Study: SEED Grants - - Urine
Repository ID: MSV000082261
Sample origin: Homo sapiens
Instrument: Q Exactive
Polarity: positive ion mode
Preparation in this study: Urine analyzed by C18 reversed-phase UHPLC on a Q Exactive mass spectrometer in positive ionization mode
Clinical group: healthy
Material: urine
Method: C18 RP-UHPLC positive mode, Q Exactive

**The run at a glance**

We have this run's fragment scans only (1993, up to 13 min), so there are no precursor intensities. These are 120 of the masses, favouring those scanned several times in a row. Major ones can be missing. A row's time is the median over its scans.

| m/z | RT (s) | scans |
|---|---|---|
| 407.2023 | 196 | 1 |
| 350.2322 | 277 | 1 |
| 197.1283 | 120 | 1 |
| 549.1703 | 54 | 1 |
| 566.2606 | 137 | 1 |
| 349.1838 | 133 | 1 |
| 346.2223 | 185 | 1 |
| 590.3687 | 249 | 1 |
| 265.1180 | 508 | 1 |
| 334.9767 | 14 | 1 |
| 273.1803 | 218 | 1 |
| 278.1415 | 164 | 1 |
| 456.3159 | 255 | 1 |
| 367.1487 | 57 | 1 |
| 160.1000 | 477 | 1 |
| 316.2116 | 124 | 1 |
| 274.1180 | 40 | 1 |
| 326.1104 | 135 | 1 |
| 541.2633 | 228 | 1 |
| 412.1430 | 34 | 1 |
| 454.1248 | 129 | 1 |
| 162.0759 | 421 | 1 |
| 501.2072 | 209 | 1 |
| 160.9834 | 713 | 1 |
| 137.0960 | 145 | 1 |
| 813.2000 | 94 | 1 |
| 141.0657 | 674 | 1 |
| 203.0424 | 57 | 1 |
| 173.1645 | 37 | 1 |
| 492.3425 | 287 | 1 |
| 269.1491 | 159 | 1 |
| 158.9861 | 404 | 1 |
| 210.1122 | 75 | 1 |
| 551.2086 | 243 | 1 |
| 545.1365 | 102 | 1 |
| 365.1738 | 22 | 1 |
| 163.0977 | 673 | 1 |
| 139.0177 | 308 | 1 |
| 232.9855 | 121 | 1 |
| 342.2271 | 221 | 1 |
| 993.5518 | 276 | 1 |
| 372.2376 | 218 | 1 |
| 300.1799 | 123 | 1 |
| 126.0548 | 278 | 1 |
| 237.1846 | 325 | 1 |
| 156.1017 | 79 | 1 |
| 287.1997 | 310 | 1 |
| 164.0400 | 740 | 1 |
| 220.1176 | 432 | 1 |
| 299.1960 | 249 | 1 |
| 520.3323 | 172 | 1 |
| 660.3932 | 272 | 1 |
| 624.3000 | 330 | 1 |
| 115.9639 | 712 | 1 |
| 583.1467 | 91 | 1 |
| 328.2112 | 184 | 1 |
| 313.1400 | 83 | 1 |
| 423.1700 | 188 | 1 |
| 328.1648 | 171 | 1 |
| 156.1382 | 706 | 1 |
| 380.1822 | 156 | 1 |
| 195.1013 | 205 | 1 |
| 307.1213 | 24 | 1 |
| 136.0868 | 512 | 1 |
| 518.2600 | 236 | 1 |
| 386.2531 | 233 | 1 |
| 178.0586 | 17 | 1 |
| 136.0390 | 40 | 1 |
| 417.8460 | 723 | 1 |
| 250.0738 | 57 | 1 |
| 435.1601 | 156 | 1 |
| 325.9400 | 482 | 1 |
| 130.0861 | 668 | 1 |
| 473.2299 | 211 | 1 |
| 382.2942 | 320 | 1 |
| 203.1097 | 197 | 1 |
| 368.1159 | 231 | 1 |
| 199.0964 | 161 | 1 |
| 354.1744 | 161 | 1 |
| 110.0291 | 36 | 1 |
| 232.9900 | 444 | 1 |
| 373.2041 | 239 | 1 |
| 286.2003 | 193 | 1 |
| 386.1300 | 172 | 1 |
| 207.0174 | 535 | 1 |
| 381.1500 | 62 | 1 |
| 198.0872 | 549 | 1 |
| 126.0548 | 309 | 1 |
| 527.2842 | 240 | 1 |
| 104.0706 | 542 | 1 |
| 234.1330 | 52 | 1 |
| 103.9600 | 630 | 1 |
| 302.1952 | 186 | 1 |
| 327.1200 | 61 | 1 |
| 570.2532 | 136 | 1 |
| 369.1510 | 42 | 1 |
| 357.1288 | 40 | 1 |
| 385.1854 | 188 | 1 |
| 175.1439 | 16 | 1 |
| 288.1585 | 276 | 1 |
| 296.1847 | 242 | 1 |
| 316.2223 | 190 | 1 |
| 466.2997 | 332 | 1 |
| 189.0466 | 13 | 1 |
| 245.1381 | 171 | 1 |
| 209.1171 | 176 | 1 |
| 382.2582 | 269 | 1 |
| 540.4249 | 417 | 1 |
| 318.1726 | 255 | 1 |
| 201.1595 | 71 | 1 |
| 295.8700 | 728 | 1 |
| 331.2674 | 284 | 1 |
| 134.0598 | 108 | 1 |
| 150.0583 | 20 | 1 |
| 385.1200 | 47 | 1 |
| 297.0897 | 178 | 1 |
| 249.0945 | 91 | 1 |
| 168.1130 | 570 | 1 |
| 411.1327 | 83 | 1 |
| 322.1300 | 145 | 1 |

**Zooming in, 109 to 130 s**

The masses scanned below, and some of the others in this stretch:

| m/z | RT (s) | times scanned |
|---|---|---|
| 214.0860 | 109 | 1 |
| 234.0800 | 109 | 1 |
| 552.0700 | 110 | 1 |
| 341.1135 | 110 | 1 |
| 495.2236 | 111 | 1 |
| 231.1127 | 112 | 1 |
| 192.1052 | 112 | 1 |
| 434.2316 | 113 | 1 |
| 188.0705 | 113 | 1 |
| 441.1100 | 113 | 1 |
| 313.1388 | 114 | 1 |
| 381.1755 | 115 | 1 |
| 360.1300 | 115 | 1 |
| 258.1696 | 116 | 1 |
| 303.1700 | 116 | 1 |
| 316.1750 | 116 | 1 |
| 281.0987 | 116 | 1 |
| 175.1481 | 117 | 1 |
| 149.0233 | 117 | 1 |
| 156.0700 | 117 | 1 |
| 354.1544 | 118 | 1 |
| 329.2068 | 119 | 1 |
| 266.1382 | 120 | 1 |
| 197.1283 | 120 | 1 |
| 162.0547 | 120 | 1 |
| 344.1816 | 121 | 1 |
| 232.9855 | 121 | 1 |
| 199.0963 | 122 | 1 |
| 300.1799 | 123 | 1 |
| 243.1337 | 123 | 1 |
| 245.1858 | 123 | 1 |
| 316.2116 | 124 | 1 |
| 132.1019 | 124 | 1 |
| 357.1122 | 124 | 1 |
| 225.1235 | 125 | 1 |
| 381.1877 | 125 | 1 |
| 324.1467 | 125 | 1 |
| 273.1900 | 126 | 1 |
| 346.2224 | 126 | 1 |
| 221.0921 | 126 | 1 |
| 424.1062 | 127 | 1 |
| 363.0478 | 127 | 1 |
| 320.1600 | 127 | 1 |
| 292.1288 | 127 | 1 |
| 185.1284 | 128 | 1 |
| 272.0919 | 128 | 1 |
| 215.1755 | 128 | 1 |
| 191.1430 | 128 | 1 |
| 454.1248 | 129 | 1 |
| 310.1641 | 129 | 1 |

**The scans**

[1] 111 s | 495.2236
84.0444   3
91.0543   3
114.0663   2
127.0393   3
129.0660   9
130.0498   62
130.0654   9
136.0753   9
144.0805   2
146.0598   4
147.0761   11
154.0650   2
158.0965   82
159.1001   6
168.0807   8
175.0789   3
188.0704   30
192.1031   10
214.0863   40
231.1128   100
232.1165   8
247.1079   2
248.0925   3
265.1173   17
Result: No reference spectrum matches. Candidate ion formulas, none certain: C26H31N4O6+ 0.18. By mass alone: 158.0965 C11H12N+, 147.0761 C5H11N2O3+, 130.0654 C9H8N+, 130.0498 C5H8NO3+, 129.0660 C5H9N2O2+.

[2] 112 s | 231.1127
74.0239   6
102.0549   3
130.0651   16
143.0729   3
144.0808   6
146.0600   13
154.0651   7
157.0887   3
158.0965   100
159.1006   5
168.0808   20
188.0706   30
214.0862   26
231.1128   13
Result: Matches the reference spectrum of Tetrahydroharman-3-carboxylic acid. Formula C13H14N2O2, ion [M+H]+, structure CC1NC(C(=O)O)Cc2c1[nH]c1ccccc21. Belongs to Alkaloids and derivatives > Harmala alkaloids.
Peak formulas, by exact mass:
231.1128 = C13H15N2O2+ (precursor)
214.0862 = C13H12NO2+ loss of NH3
188.0706 = C11H10NO2+ loss of C2H5N
168.0808 = C12H10N+ loss of CH5NO2
158.0965 = C11H12N+ loss of C2H3NO2
154.0651 = C11H8N+ loss of C2H7NO2
146.0600 = C9H8NO+ loss of C4H7NO
144.0808 = C10H10N+ loss of C3H5NO2
130.0651 = C9H8N+ indolylmethyl (quinolinium)
102.0549 = C4H8NO2+
74.0239 = C2H4NO2+

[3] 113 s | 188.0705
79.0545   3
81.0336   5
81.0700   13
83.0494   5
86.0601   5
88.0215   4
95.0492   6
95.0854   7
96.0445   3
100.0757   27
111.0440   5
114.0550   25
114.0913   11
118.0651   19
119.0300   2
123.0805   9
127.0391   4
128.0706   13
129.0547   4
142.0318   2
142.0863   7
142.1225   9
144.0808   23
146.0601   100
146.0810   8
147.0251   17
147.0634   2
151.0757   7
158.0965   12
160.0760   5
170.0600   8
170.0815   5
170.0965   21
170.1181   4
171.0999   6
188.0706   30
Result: Composition C11H10NO2+; not identified further. Possibly formed in the source.
Peak formulas, by exact mass:
188.0706 = C11H10NO2+ (precursor)
170.0600 = C11H8NO+ loss of H2O
160.0760 = C10H10NO+ loss of CO
146.0601 = C9H8NO+ loss of C2H2O
144.0808 = C10H10N+ loss of CO2
118.0651 = C8H8N+ loss of C3H2O2
111.0440 = C6H7O2+ loss of C5H3N
95.0492 = C6H7O+ loss of C5H3NO
83.0494 = C5H7O+
81.0336 = C5H5O+

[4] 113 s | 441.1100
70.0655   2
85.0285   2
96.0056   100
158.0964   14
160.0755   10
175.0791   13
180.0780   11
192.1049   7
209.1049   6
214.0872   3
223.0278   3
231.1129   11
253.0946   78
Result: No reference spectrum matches. Candidate ion formulas, none certain: C22H21N2O6S+ 0.08. By mass alone: 158.0964 C11H12N+.

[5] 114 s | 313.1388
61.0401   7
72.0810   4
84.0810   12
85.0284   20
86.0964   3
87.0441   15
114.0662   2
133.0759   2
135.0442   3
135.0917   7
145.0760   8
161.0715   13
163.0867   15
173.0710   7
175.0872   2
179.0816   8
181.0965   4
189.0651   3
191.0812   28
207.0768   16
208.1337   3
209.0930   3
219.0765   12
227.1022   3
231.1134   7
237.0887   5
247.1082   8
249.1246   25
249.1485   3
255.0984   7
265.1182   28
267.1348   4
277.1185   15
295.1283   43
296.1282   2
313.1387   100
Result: Composition C14H21N2O6+; not identified further.
Peak formulas, by exact mass:
313.1387 = C14H21N2O6+ (precursor)
295.1283 = C14H19N2O5+ loss of H2O
277.1185 = C14H17N2O4+ loss of 2 H2O
267.1348 = C13H19N2O4+ loss of CH2O2
265.1182 = C13H17N2O4+ loss of CH4O2
255.0984 = C11H15N2O5+ loss of C3H6O
247.1082 = C13H15N2O3+
231.1134 = C13H15N2O2+
227.1022 = C10H15N2O4+ loss of C4H6O2
219.0765 = C11H11N2O3+
208.1337 = C12H18NO2+
207.0768 = C10H11N2O3+
191.0812 = C10H11N2O2+
181.0965 = C9H13N2O2+
179.0816 = C9H11N2O2+
175.0872 = C10H11N2O+
163.0867 = C9H11N2O+
161.0715 = C9H9N2O+
145.0760 = C9H9N2+
135.0917 = C8H11N2+
135.0442 = C8H7O2+
133.0759 = C8H9N2+
87.0441 = C4H7O2+
86.0964 = C5H12N+
85.0284 = C4H5O2+
84.0810 = C5H10N+
72.0810 = C4H10N+

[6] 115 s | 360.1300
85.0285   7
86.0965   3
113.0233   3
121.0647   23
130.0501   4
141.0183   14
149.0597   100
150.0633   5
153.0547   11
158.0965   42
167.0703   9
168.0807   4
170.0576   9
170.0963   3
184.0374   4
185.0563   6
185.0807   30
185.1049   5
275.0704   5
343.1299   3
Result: Composition C15H22NO9+; not identified further. Class: Organooxygen compounds.
Peak formulas, by exact mass:
185.0807 = C9H13O4+
167.0703 = C9H11O3+
158.0965 = C11H12N+
153.0547 = C8H9O3+
149.0597 = C9H9O2+
141.0183 = C6H5O4+
121.0647 = C8H9O+
85.0285 = C4H5O2+

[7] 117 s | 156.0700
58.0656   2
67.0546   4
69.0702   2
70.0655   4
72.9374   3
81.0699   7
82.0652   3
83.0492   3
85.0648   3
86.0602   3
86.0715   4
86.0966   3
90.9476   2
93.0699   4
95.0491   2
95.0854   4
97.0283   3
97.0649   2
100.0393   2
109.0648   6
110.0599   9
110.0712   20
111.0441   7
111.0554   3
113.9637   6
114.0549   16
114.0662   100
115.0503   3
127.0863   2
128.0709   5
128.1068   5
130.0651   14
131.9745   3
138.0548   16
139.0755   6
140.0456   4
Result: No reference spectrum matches. Formula: undetermined. By mass alone: 81.0699 C6H9+.

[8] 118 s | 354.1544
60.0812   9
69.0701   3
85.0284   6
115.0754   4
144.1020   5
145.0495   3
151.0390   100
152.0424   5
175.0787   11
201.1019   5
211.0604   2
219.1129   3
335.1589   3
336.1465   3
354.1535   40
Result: Composition C17H24NO7+; not identified further.
Peak formulas, by exact mass:
354.1535 = C17H24NO7+ (precursor)
151.0390 = C8H7O3+
144.1020 = C7H14NO2+
85.0284 = C4H5O2+
60.0812 = C3H10N+

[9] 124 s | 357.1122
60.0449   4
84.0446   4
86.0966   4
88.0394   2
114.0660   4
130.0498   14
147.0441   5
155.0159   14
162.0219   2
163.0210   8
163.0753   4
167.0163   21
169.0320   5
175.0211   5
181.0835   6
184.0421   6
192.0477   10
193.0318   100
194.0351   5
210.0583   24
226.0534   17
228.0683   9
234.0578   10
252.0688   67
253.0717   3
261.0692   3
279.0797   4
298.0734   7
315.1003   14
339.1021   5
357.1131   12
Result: Ion C15H21N2O6S+, likely [M+H]+ of C15H20N2O6S; structure open. Class: Carboxylic acids and derivatives.
Peak formulas, by exact mass:
357.1131 = C15H21N2O6S+ (precursor)
339.1021 = C15H19N2O5S+ loss of H2O
315.1003 = C13H19N2O5S+ loss of C2H2O
298.0734 = C13H16NO5S+ loss of C2H5NO
252.0688 = C12H14NO3S+
234.0578 = C12H12NO2S+
228.0683 = C10H14NO3S+
226.0534 = C10H12NO3S+
210.0583 = C10H12NO2S+
193.0318 = C10H9O2S+
192.0477 = C10H10NOS+
184.0421 = C8H10NO2S+
175.0211 = C10H7OS+
169.0320 = C8H9O2S+
167.0163 = C8H7O2S+
163.0210 = C9H7OS+
155.0159 = C7H7O2S+
147.0441 = C9H7O2+
130.0498 = C5H8NO3+
60.0449 = C2H6NO+

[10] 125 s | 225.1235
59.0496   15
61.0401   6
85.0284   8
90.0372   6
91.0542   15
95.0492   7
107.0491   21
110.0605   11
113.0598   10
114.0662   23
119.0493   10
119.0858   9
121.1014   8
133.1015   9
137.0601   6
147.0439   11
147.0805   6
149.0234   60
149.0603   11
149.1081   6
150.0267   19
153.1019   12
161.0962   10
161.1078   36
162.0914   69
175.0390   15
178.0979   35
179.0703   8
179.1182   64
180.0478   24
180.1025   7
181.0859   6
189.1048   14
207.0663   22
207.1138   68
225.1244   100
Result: Ion C11H17N2O3+, likely [M+H]+ of C11H16N2O3; structure open.
Peak formulas, by exact mass:
225.1244 = C11H17N2O3+ (precursor)
181.0859 = C10H13O3+ loss of CH4N2
180.1025 = C10H14NO2+ loss of CH3NO
179.1182 = C10H15N2O+ loss of CH2O2
179.0703 = C10H11O3+ loss of CH6N2
162.0914 = C10H12NO+ loss of CH5NO2
161.1078 = C10H13N2+ loss of CH2O2 + H2O
153.1019 = C8H13N2O+ loss of C3H4O2
149.1081 = C9H13N2+ loss of C2H4O3
149.0603 = C9H9O2+ loss of C2H8N2O
147.0805 = C10H11O+ loss of CH6N2O2
147.0439 = C9H7O2+
137.0601 = C8H9O2+ loss of C3H8N2O
133.1015 = C10H13+ loss of CH4N2O3
121.1014 = C9H13+
119.0858 = C9H11+
119.0493 = C8H7O+
113.0598 = C6H9O2+
110.0605 = C6H8NO+
107.0491 = C7H7O+
95.0492 = C6H7O+
91.0542 = C7H7+
85.0284 = C4H5O2+
59.0496 = C3H7O+

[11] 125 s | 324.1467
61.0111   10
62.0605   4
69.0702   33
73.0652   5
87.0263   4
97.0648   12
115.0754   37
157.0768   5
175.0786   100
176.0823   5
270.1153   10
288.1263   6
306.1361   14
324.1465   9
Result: C13H26NO6S+ fits the precursor's mass; [M+H]+ of C13H25NO6S. Structure not assigned.
Peak formulas, by exact mass:
324.1465 = C13H26NO6S+ (precursor)
306.1361 = C13H24NO5S+ loss of H2O
288.1263 = C13H22NO4S+ loss of 2 H2O
270.1153 = C13H20NO3S+ loss of 3 H2O
175.0786 = C8H15O2S+
115.0754 = C6H11O2+
97.0648 = C6H9O+
73.0652 = C4H9O+
69.0702 = C5H9+
61.0111 = C2H5S+

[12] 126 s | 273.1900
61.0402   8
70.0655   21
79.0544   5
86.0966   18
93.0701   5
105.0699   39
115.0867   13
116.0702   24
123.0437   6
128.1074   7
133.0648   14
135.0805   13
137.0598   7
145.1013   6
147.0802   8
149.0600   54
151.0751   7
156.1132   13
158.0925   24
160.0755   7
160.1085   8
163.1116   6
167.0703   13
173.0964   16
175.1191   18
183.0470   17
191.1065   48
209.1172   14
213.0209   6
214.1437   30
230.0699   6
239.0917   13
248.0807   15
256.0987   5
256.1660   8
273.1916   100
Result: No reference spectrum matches. Formula: undetermined. By mass alone: 116.0702 C5H10NO2+, 86.0966 C5H12N+, 70.0655 C4H8N+. Often a marker: 86.0966 (leucine or isoleucine immonium), 70.0655 (proline immonium); isomers are possible.

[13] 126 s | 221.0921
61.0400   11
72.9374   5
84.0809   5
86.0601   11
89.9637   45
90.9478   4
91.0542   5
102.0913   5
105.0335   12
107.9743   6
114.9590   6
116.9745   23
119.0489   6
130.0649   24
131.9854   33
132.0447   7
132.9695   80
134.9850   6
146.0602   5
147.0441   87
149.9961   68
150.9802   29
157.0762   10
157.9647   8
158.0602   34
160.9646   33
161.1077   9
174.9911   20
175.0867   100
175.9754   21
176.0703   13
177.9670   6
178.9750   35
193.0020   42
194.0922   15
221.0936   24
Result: Ion C11H13N2O3+, likely [M+H]+ of C11H12N2O3; structure open. Much of the strong signal is not assigned to this ion.

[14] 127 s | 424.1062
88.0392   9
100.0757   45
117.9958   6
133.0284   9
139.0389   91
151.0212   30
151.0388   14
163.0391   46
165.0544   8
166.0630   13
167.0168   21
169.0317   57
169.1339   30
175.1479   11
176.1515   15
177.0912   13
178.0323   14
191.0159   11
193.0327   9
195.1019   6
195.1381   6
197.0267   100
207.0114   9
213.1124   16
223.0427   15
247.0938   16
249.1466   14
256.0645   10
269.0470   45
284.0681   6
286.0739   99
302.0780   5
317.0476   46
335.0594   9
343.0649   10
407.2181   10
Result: Ion C19H22NO8S+, likely [M+H]+ of C19H21NO8S; structure open.
Peak formulas, by exact mass:
335.0594 = C16H15O6S+ loss of C3H7NO2
317.0476 = C16H13O5S+
286.0739 = C12H16NO5S+
269.0470 = C12H13O5S+
256.0645 = C11H14NO4S+
223.0427 = C11H11O3S+
213.1124 = C11H17O4+
207.0114 = C10H7O3S+
197.0267 = C9H9O3S+
195.1019 = C11H15O3+
191.0159 = C10H7O2S+
178.0323 = C9H8NOS+
177.0912 = C11H13O2+
175.1479 = C13H19+
169.0317 = C8H9O2S+
167.0168 = C8H7O2S+
166.0630 = C9H10O3+•
165.0544 = C9H9O3+
163.0391 = C9H7O3+
151.0388 = C8H7O3+
151.0212 = C8H7OS+
139.0389 = C7H7O3+
133.0284 = C8H5O2+
117.9958 = C3H4NO2S+
100.0757 = C5H10NO+
88.0392 = C3H6NO2+

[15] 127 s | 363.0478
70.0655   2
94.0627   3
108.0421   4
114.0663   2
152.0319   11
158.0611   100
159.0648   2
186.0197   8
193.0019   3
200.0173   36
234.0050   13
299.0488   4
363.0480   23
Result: [M+Na]+ of C11H20N2O4S3, probably Thujan-3-ol, CC(=O)NC(CSC(S)=NCCCC[S+](C)[O-])C(=O)O. Class: Carboxylic acids and derivatives.
Peak formulas, by exact mass:
363.0480 = C11H20N2NaO4S3+ (precursor)
299.0488 = C10H16N2NaO3S2+ loss of CH4OS
234.0050 = C6H13NNaOS3+
200.0173 = C6H11NNaOS2+
186.0197 = C5H9NNaO3S+
158.0611 = C5H13NNaOS+
152.0319 = C5H7NNaO3+
Structure candidates for C11H20N2O4S3 [M+Na]+, most likely first:
Thujan-3-ol, CC(=O)NC(CSC(S)=NCCCC[S+](C)[O-])C(=O)O (0.74)
not listed (0.26)

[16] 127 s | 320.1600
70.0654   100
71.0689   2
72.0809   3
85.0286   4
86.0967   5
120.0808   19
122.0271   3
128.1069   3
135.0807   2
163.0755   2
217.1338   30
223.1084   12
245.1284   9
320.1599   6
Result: [M+H]+ of C16H21N3O4; probably Pro-Phe-Gly, O=C(O)CNC(=O)C(Cc1ccccc1)NC(=O)C1CCCN1 or a near isomer. Class: Polypeptides.
Peak formulas, by exact mass:
320.1599 = C16H22N3O4+ (precursor)
245.1284 = C14H17N2O2+ loss of C2H5NO2
223.1084 = C11H15N2O3+ loss of C5H7NO
217.1338 = C13H17N2O+
120.0808 = C8H10N+
86.0967 = C5H12N+
70.0654 = C4H8N+

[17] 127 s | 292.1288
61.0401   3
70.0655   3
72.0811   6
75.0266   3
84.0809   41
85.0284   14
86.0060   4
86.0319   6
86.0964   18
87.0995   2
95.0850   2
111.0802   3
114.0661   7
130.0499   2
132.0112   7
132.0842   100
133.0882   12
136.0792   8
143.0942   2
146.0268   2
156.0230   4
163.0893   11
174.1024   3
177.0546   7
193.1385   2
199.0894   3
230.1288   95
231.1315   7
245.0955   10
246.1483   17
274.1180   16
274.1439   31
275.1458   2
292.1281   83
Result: Ion C14H18N3O4+, likely [M+H]+ of C14H17N3O4; structure open. A better scan would help confirm this.
Peak formulas, by exact mass:
292.1281 = C14H18N3O4+ (precursor)
274.1180 = C14H16N3O3+ loss of H2O
230.1288 = C13H16N3O+ loss of CH2O3
177.0546 = C10H9O3+
114.0661 = C4H8N3O+
86.0964 = C5H12N+
85.0284 = C4H5O2+
84.0809 = C5H10N+
72.0811 = C4H10N+

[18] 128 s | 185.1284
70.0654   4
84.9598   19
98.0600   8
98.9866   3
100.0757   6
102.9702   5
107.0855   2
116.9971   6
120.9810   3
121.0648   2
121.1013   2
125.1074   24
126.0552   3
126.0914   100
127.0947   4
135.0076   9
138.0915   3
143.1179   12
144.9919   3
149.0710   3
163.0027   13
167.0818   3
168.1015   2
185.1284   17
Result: Ion C9H17N2O2+, likely [M+H]+ of C9H16N2O2; structure open.
Peak formulas, by exact mass:
185.1284 = C9H17N2O2+ (precursor)
143.1179 = C7H15N2O+ loss of C2H2O
126.0914 = C7H12NO+ loss of C2H5NO
125.1074 = C7H13N2+ loss of C2H4O2
100.0757 = C5H10NO+ loss of C4H7NO
98.0600 = C5H8NO+ loss of C4H9NO
Structure candidates for C9H16N2O2 [M+H]+, most likely first:
N-[3-(2-oxopyrrolidin-1-yl)propyl]acetamide, CC(=O)NCCCN1CCCC1=O (0.46)
not listed (0.54)

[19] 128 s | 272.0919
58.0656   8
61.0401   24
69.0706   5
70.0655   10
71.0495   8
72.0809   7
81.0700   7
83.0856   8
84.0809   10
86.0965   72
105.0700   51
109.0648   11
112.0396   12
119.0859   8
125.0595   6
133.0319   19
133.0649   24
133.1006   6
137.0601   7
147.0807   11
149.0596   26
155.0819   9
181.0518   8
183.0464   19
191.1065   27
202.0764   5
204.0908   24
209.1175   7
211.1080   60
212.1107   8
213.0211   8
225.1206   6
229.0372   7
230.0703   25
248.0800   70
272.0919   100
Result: Ion C10H19NNaO4S+, likely [M+Na]+ of C10H19NO4S; structure open. Class: Carboxylic acids and derivatives. Another ion of the same compound would help confirm this.
Peak formulas, by exact mass:
272.0919 = C10H19NNaO4S+ (precursor)
183.0464 = C9H11O2S+
181.0518 = C6H13O4S+ loss of C4H6NNa
149.0596 = C9H9O2+
147.0807 = C10H11O+
137.0601 = C8H9O2+
133.1006 = C10H13+
133.0649 = C9H9O+
133.0319 = C5H9O2S+
125.0595 = C7H9O2+
119.0859 = C9H11+
112.0396 = C5H6NO2+
109.0648 = C7H9O+
105.0700 = C8H9+
86.0965 = C5H12N+
84.0809 = C5H10N+
83.0856 = C6H11+
81.0700 = C6H9+
72.0809 = C4H10N+
71.0495 = C4H7O+
70.0655 = C4H8N+
69.0706 = C5H9+
58.0656 = C3H8N+

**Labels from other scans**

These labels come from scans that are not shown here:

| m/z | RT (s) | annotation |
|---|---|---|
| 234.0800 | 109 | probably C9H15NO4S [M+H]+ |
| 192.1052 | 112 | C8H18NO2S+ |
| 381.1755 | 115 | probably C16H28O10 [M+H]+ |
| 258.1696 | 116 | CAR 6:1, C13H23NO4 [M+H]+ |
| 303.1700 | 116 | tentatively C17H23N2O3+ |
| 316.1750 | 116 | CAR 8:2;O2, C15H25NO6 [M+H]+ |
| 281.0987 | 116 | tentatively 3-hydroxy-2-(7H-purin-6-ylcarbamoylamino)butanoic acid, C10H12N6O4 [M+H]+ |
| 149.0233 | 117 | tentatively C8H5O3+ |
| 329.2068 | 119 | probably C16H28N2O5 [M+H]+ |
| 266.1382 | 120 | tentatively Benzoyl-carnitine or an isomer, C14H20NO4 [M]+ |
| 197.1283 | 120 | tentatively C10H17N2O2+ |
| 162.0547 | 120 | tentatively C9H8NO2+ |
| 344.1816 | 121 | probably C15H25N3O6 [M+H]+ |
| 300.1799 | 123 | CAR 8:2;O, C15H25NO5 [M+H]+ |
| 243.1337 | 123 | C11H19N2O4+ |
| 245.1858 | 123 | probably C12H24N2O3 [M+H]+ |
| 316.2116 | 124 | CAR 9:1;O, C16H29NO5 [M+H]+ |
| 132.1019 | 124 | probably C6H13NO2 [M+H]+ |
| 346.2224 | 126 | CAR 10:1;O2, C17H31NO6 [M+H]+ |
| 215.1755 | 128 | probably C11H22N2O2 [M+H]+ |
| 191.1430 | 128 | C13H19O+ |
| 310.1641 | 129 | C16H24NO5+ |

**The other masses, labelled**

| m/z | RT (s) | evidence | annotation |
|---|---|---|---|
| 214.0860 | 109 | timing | probably [M+H-NH3]+ of the molecule that gives 231.1127 (putatively Tetrahydroharman-3-carboxylic acid) |
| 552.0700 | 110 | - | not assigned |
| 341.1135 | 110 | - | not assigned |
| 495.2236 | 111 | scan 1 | not assigned |
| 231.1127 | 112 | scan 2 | putatively Tetrahydroharman-3-carboxylic acid, C13H14N2O2 [M+H]+ |
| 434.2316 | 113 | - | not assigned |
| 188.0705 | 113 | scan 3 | C11H10NO2+ |
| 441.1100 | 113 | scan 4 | not assigned |
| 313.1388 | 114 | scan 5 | C14H21N2O6+ |
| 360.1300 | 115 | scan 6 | C15H22NO9+ |
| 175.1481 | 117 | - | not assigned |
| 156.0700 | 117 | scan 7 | not assigned |
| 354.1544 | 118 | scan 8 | C17H24NO7+ |
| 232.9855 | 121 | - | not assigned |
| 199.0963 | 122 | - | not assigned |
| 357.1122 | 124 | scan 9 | probably C15H20N2O6S [M+H]+ |
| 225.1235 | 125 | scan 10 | probably C11H16N2O3 [M+H]+ |
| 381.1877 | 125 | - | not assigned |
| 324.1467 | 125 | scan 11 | probably C13H25NO6S [M+H]+ |
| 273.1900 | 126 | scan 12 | not assigned |
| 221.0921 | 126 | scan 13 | probably C11H12N2O3 [M+H]+ (the spectrum may be mixed) |
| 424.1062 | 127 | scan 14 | probably C19H21NO8S [M+H]+ |
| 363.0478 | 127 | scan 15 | likely Thujan-3-ol, C11H20N2O4S3 [M+Na]+ |
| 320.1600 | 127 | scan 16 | likely Pro-Phe-Gly or an isomer, C16H21N3O4 [M+H]+ |
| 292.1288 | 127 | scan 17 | probably C14H17N3O4 [M+H]+ |
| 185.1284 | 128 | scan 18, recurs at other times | probably C9H16N2O2 [M+H]+ (perhaps background, or a peak's tail) |
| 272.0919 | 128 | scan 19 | probably C10H19NO4S [M+Na]+ |
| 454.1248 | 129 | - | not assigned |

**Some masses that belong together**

- At 112 s, 2 masses probably come from one molecule, putatively Tetrahydroharman-3-carboxylic acid (C13H14N2O2): 231.1127 [M+H]+ and 214.0860 [M+H-NH3]+.